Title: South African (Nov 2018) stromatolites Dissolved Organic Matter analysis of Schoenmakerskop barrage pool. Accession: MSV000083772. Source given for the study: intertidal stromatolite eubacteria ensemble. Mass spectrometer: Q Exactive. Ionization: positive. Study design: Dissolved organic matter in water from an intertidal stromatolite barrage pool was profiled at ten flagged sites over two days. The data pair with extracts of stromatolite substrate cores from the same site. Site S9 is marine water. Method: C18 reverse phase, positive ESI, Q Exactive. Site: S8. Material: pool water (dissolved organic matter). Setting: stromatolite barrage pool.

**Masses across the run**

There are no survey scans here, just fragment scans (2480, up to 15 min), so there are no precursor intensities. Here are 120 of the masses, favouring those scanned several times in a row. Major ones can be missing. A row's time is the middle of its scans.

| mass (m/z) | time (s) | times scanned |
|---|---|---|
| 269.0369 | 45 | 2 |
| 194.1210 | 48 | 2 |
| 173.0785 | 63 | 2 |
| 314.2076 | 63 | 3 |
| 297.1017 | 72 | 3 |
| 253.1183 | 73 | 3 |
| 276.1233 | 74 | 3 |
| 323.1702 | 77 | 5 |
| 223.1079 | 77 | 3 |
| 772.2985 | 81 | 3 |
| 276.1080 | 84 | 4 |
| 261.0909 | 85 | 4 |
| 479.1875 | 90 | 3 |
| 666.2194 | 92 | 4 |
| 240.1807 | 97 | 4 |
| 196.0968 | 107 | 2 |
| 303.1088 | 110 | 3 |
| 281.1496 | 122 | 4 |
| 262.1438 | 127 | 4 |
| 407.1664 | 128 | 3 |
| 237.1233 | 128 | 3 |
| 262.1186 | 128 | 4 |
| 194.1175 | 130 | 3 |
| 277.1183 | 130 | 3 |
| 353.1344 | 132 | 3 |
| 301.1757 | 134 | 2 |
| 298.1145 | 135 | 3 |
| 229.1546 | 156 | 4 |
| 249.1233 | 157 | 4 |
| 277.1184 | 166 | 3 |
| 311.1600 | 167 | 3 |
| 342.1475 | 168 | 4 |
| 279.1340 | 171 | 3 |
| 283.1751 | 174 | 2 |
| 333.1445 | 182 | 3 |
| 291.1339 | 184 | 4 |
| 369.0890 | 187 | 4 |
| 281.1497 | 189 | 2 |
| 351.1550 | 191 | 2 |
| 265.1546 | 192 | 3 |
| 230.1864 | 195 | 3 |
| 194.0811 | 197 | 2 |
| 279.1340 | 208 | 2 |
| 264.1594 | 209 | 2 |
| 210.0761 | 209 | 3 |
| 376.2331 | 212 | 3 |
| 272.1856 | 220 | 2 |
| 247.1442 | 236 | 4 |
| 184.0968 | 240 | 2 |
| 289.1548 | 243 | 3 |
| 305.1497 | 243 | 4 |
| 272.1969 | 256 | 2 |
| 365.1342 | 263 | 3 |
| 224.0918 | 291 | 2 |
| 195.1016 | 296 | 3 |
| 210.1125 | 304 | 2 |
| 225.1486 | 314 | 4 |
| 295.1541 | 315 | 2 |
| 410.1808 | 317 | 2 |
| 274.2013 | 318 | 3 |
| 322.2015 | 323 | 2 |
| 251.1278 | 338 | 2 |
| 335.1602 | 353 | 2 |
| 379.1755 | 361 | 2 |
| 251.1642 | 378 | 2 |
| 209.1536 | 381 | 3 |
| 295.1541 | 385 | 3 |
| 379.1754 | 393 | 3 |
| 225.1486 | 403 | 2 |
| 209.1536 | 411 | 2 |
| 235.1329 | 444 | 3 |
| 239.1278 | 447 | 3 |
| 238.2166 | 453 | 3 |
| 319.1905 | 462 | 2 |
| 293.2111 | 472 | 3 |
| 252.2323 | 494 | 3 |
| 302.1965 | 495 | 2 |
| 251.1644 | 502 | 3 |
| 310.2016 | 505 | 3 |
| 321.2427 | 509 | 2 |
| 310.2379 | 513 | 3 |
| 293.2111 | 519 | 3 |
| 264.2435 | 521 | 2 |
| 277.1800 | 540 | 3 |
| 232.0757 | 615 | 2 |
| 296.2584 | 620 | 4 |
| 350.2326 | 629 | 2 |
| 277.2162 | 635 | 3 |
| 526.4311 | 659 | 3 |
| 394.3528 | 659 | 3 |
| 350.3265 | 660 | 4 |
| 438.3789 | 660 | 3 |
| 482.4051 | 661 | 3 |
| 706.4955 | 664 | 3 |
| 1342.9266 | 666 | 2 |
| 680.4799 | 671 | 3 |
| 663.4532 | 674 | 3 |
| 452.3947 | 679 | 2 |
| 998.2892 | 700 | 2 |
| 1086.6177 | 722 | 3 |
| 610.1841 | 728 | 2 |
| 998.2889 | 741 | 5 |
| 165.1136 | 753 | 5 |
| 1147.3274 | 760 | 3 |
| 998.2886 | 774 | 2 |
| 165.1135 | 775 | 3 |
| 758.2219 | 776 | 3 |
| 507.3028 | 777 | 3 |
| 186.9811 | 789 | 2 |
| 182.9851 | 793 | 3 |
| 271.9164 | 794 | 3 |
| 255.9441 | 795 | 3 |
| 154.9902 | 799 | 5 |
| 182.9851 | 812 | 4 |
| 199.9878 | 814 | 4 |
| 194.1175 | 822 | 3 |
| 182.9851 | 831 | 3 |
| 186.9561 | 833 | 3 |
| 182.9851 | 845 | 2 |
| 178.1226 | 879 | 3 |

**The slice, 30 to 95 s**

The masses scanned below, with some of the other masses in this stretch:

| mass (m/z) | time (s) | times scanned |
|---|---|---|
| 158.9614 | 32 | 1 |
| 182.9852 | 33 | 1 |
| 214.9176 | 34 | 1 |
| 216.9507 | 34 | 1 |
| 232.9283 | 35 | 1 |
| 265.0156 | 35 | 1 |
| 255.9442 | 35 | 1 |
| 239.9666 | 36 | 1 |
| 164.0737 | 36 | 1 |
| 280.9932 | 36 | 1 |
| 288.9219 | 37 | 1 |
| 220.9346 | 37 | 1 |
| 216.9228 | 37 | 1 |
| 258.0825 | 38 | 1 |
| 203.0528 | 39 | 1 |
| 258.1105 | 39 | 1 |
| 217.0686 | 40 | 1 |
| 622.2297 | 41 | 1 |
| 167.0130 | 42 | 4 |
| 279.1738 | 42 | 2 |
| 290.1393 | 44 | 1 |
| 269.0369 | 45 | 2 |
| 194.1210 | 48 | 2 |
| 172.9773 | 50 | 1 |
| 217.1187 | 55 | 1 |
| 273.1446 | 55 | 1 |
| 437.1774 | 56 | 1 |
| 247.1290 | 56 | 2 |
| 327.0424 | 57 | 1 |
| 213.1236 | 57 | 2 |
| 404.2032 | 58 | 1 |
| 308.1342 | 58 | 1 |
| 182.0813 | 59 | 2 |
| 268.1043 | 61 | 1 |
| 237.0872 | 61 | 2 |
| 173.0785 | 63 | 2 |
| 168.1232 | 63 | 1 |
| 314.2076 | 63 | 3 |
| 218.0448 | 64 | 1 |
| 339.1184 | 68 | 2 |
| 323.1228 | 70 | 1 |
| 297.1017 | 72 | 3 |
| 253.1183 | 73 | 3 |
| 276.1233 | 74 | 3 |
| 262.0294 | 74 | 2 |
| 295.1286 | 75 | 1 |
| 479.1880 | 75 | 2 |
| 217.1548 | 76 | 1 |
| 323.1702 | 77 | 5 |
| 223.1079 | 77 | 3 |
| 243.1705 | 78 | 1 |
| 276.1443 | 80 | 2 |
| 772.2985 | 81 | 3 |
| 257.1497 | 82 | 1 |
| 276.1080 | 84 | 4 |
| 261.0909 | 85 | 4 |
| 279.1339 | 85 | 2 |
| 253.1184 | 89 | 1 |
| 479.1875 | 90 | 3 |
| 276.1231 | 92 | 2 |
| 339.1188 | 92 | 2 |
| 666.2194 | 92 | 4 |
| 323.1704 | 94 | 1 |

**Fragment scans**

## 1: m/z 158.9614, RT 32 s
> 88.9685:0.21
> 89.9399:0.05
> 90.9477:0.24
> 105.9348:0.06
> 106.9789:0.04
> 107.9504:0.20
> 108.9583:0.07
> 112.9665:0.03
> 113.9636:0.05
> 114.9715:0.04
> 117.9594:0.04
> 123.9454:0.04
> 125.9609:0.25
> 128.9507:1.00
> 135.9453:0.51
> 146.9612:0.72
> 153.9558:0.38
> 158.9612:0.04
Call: Likely salt cluster ion. (p = 0.80)

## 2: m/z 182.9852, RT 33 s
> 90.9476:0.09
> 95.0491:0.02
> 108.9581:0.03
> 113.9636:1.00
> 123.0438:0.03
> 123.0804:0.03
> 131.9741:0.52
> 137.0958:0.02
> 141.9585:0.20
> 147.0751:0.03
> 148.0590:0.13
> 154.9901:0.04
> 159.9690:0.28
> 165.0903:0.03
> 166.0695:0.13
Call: Likely inorganic or metal-containing ion. This scan alone may not settle the call. (p = 0.78)

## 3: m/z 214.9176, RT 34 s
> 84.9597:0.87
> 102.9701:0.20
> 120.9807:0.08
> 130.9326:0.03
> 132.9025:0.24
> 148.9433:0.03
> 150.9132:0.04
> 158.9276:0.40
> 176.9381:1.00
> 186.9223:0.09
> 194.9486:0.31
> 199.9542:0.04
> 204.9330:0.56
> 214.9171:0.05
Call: Likely inorganic or metal-containing ion. (p = 0.80)

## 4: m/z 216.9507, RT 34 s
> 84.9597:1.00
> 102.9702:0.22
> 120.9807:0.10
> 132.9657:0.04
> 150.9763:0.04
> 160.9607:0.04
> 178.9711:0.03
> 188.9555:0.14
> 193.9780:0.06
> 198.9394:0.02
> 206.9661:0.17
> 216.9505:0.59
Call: Likely inorganic or metal-containing ion. (p = 0.80)

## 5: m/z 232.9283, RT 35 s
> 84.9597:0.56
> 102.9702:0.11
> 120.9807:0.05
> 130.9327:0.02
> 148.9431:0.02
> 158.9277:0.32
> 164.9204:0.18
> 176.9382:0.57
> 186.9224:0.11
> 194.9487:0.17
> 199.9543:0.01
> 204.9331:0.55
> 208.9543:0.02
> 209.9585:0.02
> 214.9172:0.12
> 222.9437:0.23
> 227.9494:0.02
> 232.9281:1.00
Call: Likely inorganic or metal-containing ion. (p = 0.80)

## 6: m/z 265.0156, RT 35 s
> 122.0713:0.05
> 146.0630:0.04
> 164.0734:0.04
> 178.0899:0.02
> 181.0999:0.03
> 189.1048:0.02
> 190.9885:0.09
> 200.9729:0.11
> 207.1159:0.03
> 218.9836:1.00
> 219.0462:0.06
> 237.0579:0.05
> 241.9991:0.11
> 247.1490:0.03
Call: Likely metal adduct ion. (p = 0.66)

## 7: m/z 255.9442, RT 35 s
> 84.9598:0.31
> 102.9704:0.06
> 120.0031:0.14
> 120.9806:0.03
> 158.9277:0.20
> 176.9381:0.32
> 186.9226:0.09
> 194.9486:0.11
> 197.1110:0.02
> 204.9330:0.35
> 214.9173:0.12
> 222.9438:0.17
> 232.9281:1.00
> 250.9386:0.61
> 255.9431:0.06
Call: Likely inorganic or metal-containing ion. (p = 0.80)

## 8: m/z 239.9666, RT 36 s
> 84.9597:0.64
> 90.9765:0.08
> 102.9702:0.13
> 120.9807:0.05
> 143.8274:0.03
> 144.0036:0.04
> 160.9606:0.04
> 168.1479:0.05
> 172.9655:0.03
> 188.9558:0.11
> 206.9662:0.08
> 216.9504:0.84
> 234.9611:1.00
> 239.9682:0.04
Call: Likely inorganic or metal-containing ion. (p = 0.80)

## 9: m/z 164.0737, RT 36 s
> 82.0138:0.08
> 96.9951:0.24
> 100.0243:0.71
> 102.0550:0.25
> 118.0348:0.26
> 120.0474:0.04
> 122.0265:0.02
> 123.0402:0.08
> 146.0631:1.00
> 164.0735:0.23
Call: [M]+ of C6H14NO2S, probably S-methylmethionine, C[S+](C)CCC(N)C(=O)O. (p = 0.75). Class: Carboxylic acids and derivatives. This scan alone may not settle the call.
Structure candidates for C6H14NO2S [M]+, most likely first: 0.75 S-methylmethionine, C[S+](C)CCC(N)C(=O)O; 0.25 something else
Peak formulas, by exact mass: 102.0550 C4H8NO2+ (C2H6S lost); 146.0631 C6H12NOS+ (H2O lost); 164.0735 precursor

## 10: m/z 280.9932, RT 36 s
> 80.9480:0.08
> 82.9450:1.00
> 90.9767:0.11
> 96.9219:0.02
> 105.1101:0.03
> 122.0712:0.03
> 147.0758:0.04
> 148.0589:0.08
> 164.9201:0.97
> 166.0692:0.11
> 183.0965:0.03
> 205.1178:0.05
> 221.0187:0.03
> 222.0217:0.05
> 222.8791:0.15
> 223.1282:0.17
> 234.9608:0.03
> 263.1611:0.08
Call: Likely inorganic or metal-containing ion. This scan alone may not settle the call. (p = 0.78)

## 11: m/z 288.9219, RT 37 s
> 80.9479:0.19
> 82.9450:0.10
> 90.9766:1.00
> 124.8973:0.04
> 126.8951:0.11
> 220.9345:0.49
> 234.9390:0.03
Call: Likely inorganic or metal-containing ion. (p = 0.80)

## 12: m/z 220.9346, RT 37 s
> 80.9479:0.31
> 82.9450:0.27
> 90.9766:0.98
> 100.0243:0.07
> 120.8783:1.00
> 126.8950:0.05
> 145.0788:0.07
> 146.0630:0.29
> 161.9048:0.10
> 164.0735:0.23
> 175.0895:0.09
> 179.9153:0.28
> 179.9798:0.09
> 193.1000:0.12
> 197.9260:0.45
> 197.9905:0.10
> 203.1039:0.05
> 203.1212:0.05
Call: Likely inorganic or metal-containing ion. (p = 0.80)

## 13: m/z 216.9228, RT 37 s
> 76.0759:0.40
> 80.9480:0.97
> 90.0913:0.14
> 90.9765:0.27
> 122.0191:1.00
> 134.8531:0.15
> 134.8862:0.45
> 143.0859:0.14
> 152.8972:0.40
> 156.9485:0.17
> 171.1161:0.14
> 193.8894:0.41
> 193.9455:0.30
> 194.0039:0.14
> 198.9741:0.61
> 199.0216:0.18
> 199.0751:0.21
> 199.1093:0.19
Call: Likely inorganic or metal-containing ion. (p = 0.80)

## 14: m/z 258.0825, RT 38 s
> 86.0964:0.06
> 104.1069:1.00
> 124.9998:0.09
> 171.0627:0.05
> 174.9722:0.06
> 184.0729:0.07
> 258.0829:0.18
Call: Ranked ion formulas (unconfirmed): C7H16NO9+, score 0.16.

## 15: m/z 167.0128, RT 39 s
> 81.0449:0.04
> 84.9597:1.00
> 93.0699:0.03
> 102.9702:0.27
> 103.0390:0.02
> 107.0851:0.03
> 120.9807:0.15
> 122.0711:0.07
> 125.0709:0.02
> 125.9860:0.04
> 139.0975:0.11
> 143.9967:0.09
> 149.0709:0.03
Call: Likely inorganic or metal-containing ion. (p = 0.80)

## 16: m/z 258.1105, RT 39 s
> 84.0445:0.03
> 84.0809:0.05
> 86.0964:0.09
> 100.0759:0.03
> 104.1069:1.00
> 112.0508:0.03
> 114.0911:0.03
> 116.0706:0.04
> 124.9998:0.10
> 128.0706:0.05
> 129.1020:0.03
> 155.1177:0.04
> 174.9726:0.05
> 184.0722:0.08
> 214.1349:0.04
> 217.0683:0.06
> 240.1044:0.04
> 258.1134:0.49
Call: Ion formula C8H21NO6P+; adduct and structure open. (p = 1.00).
Peak formulas, by exact mass: 84.0809 C5H10N+; 86.0964 C5H12N+; 104.1069 C5H14NO+; 124.9998 C2H6O4P+; 128.0706 C6H10NO2+

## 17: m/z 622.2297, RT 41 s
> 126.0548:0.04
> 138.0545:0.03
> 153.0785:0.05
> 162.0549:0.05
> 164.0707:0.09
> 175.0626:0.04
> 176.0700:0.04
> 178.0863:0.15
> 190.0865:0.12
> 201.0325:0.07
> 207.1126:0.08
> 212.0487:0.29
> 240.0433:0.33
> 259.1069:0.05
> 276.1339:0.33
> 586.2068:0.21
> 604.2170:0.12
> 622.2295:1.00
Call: Losses from the precursor: 2 H2O to 586.2068. By mass alone: 138.0545 C7H8NO2+, 126.0548 C6H8NO2+.

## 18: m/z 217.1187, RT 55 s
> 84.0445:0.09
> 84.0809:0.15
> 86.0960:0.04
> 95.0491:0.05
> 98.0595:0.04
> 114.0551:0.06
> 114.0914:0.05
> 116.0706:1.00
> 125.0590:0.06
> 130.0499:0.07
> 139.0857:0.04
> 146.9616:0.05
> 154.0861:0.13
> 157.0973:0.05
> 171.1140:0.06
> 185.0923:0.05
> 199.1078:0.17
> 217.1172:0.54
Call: C9H17N2O4+; most likely C9H16N2O4 as [M+H]+. No structure assigned. (p = 0.91). Class: Carboxylic acids and derivatives.
Peak formulas, by exact mass: 84.0445 C4H6NO+; 84.0809 C5H10N+; 95.0491 C6H7O+; 98.0595 C5H8NO+; 114.0551 C5H8NO2+; 114.0914 C6H12NO+; 116.0706 C5H10NO2+; 125.0590 C7H9O2+ (C2H8N2O2 lost); 130.0499 C5H8NO3+ (C4H9NO lost); 154.0861 C8H12NO2+ (CH5NO2 lost); 157.0973 C7H13N2O2+ (C2H4O2 lost); 185.0923 C8H13N2O3+ (CH4O lost); 199.1078 C9H15N2O3+ (H2O lost); 217.1172 precursor

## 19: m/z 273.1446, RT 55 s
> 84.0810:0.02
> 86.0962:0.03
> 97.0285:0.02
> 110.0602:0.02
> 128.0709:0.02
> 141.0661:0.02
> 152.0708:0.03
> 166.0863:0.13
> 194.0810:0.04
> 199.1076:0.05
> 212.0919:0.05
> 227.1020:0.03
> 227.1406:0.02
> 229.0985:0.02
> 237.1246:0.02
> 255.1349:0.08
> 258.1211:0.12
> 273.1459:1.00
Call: Ion formula C12H21N2O5+; adduct and structure open. (p = 0.98).
Peak formulas, by exact mass: 84.0810 C5H10N+; 86.0962 C5H12N+; 97.0285 C5H5O2+; 110.0602 C6H8NO+; 128.0709 C6H10NO2+; 141.0661 C6H9N2O2+; 152.0708 C8H10NO2+; 166.0863 C9H12NO2+; 194.0810 C10H12NO3+; 199.1076 C9H15N2O3+ (C3H6O2 lost); 212.0919 C10H14NO4+ (C2H7NO lost); 227.1020 C10H15N2O4+ (C2H6O lost); 258.1211 C11H18N2O5+•; 273.1459 precursor

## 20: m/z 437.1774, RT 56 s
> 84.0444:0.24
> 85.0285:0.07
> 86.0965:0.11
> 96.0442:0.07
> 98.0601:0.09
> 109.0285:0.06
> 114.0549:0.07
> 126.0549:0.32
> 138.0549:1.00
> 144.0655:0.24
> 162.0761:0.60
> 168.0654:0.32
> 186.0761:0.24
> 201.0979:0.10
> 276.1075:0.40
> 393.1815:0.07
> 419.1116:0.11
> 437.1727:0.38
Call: By mass alone: 168.0654 C8H10NO3+, 162.0761 C6H12NO4+, 144.0655 C6H10NO3+, 138.0549 C7H8NO2+, 126.0549 C6H8NO2+, 114.0549 C5H8NO2+, 109.0285 C6H5O2+, 98.0601 C5H8NO+, 96.0442 C5H6NO+, 86.0965 C5H12N+, 85.0285 C4H5O2+, 84.0444 C4H6NO+.

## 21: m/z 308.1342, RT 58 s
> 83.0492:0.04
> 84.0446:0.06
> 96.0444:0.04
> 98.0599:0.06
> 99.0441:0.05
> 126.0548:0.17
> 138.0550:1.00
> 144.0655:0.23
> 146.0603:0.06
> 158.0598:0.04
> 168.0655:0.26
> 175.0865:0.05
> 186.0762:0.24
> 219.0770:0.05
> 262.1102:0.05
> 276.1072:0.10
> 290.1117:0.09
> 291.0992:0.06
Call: C12H22NO8+; most likely C12H21NO8 as [M+H]+. No structure assigned. (p = 0.95). Class: Organooxygen compounds.
Structure candidates for C12H21NO8 [M+H]+, most likely first: 0.47 COC1OC(CO)C(O)C(OC(C)C(=O)O)C1NC(C)=O; 0.53 something else
Peak formulas, by exact mass: 84.0446 C4H6NO+; 98.0599 C5H8NO+; 99.0441 C5H7O2+; 126.0548 C6H8NO2+; 138.0550 C7H8NO2+; 144.0655 C6H10NO3+; 146.0603 C9H8NO+; 168.0655 C8H10NO3+; 186.0762 C8H12NO4+; 276.1072 C11H18NO7+ (CH4O lost)

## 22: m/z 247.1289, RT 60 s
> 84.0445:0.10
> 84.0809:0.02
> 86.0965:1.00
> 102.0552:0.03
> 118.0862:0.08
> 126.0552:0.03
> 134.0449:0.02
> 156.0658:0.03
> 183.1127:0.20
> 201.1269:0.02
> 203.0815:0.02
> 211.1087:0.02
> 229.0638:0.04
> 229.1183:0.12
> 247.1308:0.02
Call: C10H19N2O5+; most likely C10H18N2O5 as [M+H]+. No structure assigned. (p = 0.95). Class: Carboxylic acids and derivatives.
Structure candidates for C10H18N2O5 [M+H]+, most likely first: 0.14 Ile-Asp, CCC(C)C(N)C(=O)NC(CC(=O)O)C(=O)O; 0.12 Leu-Asp, CC(C)CC(N)C(=O)NC(CC(=O)O)C(=O)O; 0.03 Asp-Ile, CCC(C)C(NC(=O)C(N)CC(=O)O)C(=O)O; 0.71 something else
Peak formulas, by exact mass: 84.0445 C4H6NO+; 86.0965 C5H12N+; 118.0862 C5H12NO2+; 183.1127 C9H15N2O2+ (CH2O2 + H2O lost); 229.1183 C10H17N2O4+ (H2O lost); 247.1308 precursor

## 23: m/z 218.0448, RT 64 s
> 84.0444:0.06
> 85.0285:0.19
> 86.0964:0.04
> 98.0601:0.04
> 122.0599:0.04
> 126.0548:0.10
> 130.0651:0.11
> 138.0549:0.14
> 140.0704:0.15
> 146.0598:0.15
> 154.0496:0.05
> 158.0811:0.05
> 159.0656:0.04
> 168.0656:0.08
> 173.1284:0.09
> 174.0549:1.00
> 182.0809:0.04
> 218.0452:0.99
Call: C11H8NO4+; most likely C11H7NO4 as [M+H]+. No structure assigned. (p = 0.99).
Peak formulas, by exact mass: 130.0651 C9H8N+ (C2O4 lost); 146.0598 C9H8NO+ (C2O3 lost); 174.0549 C10H8NO2+ (CO2 lost); 218.0452 precursor

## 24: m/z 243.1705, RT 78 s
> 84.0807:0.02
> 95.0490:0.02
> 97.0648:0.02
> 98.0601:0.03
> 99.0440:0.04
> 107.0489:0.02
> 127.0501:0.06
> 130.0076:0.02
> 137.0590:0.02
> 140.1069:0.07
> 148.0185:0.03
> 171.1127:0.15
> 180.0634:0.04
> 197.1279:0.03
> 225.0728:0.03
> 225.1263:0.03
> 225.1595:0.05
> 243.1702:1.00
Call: Ion formula C12H23N2O3+; adduct and structure open. (p = 0.98).
Peak formulas, by exact mass: 84.0807 C5H10N+; 95.0490 C6H7O+; 97.0648 C6H9O+; 98.0601 C5H8NO+; 99.0440 C5H7O2+; 107.0489 C7H7O+; 127.0501 C5H7N2O2+; 140.1069 C8H14NO+; 171.1127 C8H15N2O2+ (C4H8O lost); 197.1279 C10H17N2O2+ (C2H6O lost); 225.1595 C12H21N2O2+ (H2O lost); 243.1702 precursor

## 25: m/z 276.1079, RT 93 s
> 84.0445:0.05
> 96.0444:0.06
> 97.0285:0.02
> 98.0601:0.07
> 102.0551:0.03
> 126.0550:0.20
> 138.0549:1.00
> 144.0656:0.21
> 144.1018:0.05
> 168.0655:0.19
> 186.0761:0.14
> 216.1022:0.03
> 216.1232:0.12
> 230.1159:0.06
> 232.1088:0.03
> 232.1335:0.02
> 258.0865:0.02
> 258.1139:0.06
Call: Ion formula C11H18NO7+; adduct and structure open. (p = 1.00). Class: Organooxygen compounds.
Peak formulas, by exact mass: 84.0445 C4H6NO+; 96.0444 C5H6NO+; 98.0601 C5H8NO+; 126.0550 C6H8NO2+; 138.0549 C7H8NO2+; 144.0656 C6H10NO3+; 144.1018 C7H14NO2+; 168.0655 C8H10NO3+; 186.0761 C8H12NO4+ (C3H6O3 lost)

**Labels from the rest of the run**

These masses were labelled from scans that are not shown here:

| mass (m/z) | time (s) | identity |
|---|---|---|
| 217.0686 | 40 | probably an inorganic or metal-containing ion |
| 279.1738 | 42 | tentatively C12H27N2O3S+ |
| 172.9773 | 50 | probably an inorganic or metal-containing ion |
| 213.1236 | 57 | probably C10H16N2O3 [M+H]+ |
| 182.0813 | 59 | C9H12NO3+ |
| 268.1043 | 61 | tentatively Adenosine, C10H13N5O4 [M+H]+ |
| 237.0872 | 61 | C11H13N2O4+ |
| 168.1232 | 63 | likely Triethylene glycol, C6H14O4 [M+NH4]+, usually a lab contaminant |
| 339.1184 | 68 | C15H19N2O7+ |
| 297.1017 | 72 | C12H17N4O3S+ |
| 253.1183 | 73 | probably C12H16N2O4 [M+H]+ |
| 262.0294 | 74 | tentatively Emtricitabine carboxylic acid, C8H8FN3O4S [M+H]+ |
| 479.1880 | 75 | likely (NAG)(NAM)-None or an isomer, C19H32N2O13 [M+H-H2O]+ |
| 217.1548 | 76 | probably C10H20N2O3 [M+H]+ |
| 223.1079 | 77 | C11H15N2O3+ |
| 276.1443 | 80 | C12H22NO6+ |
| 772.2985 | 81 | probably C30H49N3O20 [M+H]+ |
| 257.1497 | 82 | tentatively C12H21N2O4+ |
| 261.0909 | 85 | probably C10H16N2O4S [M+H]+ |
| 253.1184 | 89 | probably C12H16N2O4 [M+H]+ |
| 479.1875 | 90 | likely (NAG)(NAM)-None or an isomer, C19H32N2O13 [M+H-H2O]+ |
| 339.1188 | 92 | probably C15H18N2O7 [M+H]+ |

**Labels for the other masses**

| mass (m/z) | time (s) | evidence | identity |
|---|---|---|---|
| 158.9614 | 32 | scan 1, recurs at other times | probably a salt cluster ion (perhaps background, or a peak's tail) |
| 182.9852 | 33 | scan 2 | probably an inorganic or metal-containing ion |
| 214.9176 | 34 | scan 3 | probably an inorganic or metal-containing ion |
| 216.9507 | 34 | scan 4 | probably an inorganic or metal-containing ion |
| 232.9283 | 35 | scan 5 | probably an inorganic or metal-containing ion |
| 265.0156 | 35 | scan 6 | probably a metal adduct ion |
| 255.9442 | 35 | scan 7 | probably an inorganic or metal-containing ion |
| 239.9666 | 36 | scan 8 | probably an inorganic or metal-containing ion |
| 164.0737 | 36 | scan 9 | likely S-methylmethionine, C6H14NO2S [M]+ |
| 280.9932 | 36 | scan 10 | probably an inorganic or metal-containing ion |
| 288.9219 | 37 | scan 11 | probably an inorganic or metal-containing ion |
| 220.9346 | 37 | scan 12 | probably an inorganic or metal-containing ion |
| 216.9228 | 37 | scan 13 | probably an inorganic or metal-containing ion |
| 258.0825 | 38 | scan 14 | not assigned |
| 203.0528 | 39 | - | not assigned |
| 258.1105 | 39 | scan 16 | C8H21NO6P+ |
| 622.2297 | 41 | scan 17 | not assigned |
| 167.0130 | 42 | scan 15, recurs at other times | probably an inorganic or metal-containing ion (perhaps background, or a peak's tail) |
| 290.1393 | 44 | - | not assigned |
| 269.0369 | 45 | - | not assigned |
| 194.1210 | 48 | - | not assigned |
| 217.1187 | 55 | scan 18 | probably C9H16N2O4 [M+H]+ |
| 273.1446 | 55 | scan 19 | C12H21N2O5+ |
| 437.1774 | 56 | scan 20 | not assigned |
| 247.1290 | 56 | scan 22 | probably C10H18N2O5 [M+H]+ |
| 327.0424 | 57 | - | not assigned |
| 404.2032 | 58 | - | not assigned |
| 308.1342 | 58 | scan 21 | probably C12H21NO8 [M+H]+ |
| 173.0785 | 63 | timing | probably [M+Na]+ of the molecule that gives 168.1232 (likely Triethylene glycol), usually a lab contaminant |
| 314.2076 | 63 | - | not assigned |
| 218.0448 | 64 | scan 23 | probably C11H7NO4 [M+H]+ |
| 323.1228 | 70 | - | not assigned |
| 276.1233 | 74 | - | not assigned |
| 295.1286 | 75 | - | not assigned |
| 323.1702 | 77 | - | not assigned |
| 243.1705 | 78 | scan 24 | C12H23N2O3+ |
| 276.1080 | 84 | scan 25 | C11H18NO7+ |
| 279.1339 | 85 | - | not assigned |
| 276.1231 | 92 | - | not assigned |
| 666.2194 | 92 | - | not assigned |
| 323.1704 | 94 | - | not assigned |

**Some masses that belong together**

- At 63 s, 2 masses probably come from one molecule, likely Triethylene glycol (C6H14O4), usually a lab contaminant: 168.1232 [M+NH4]+ and 173.0785 [M+Na]+.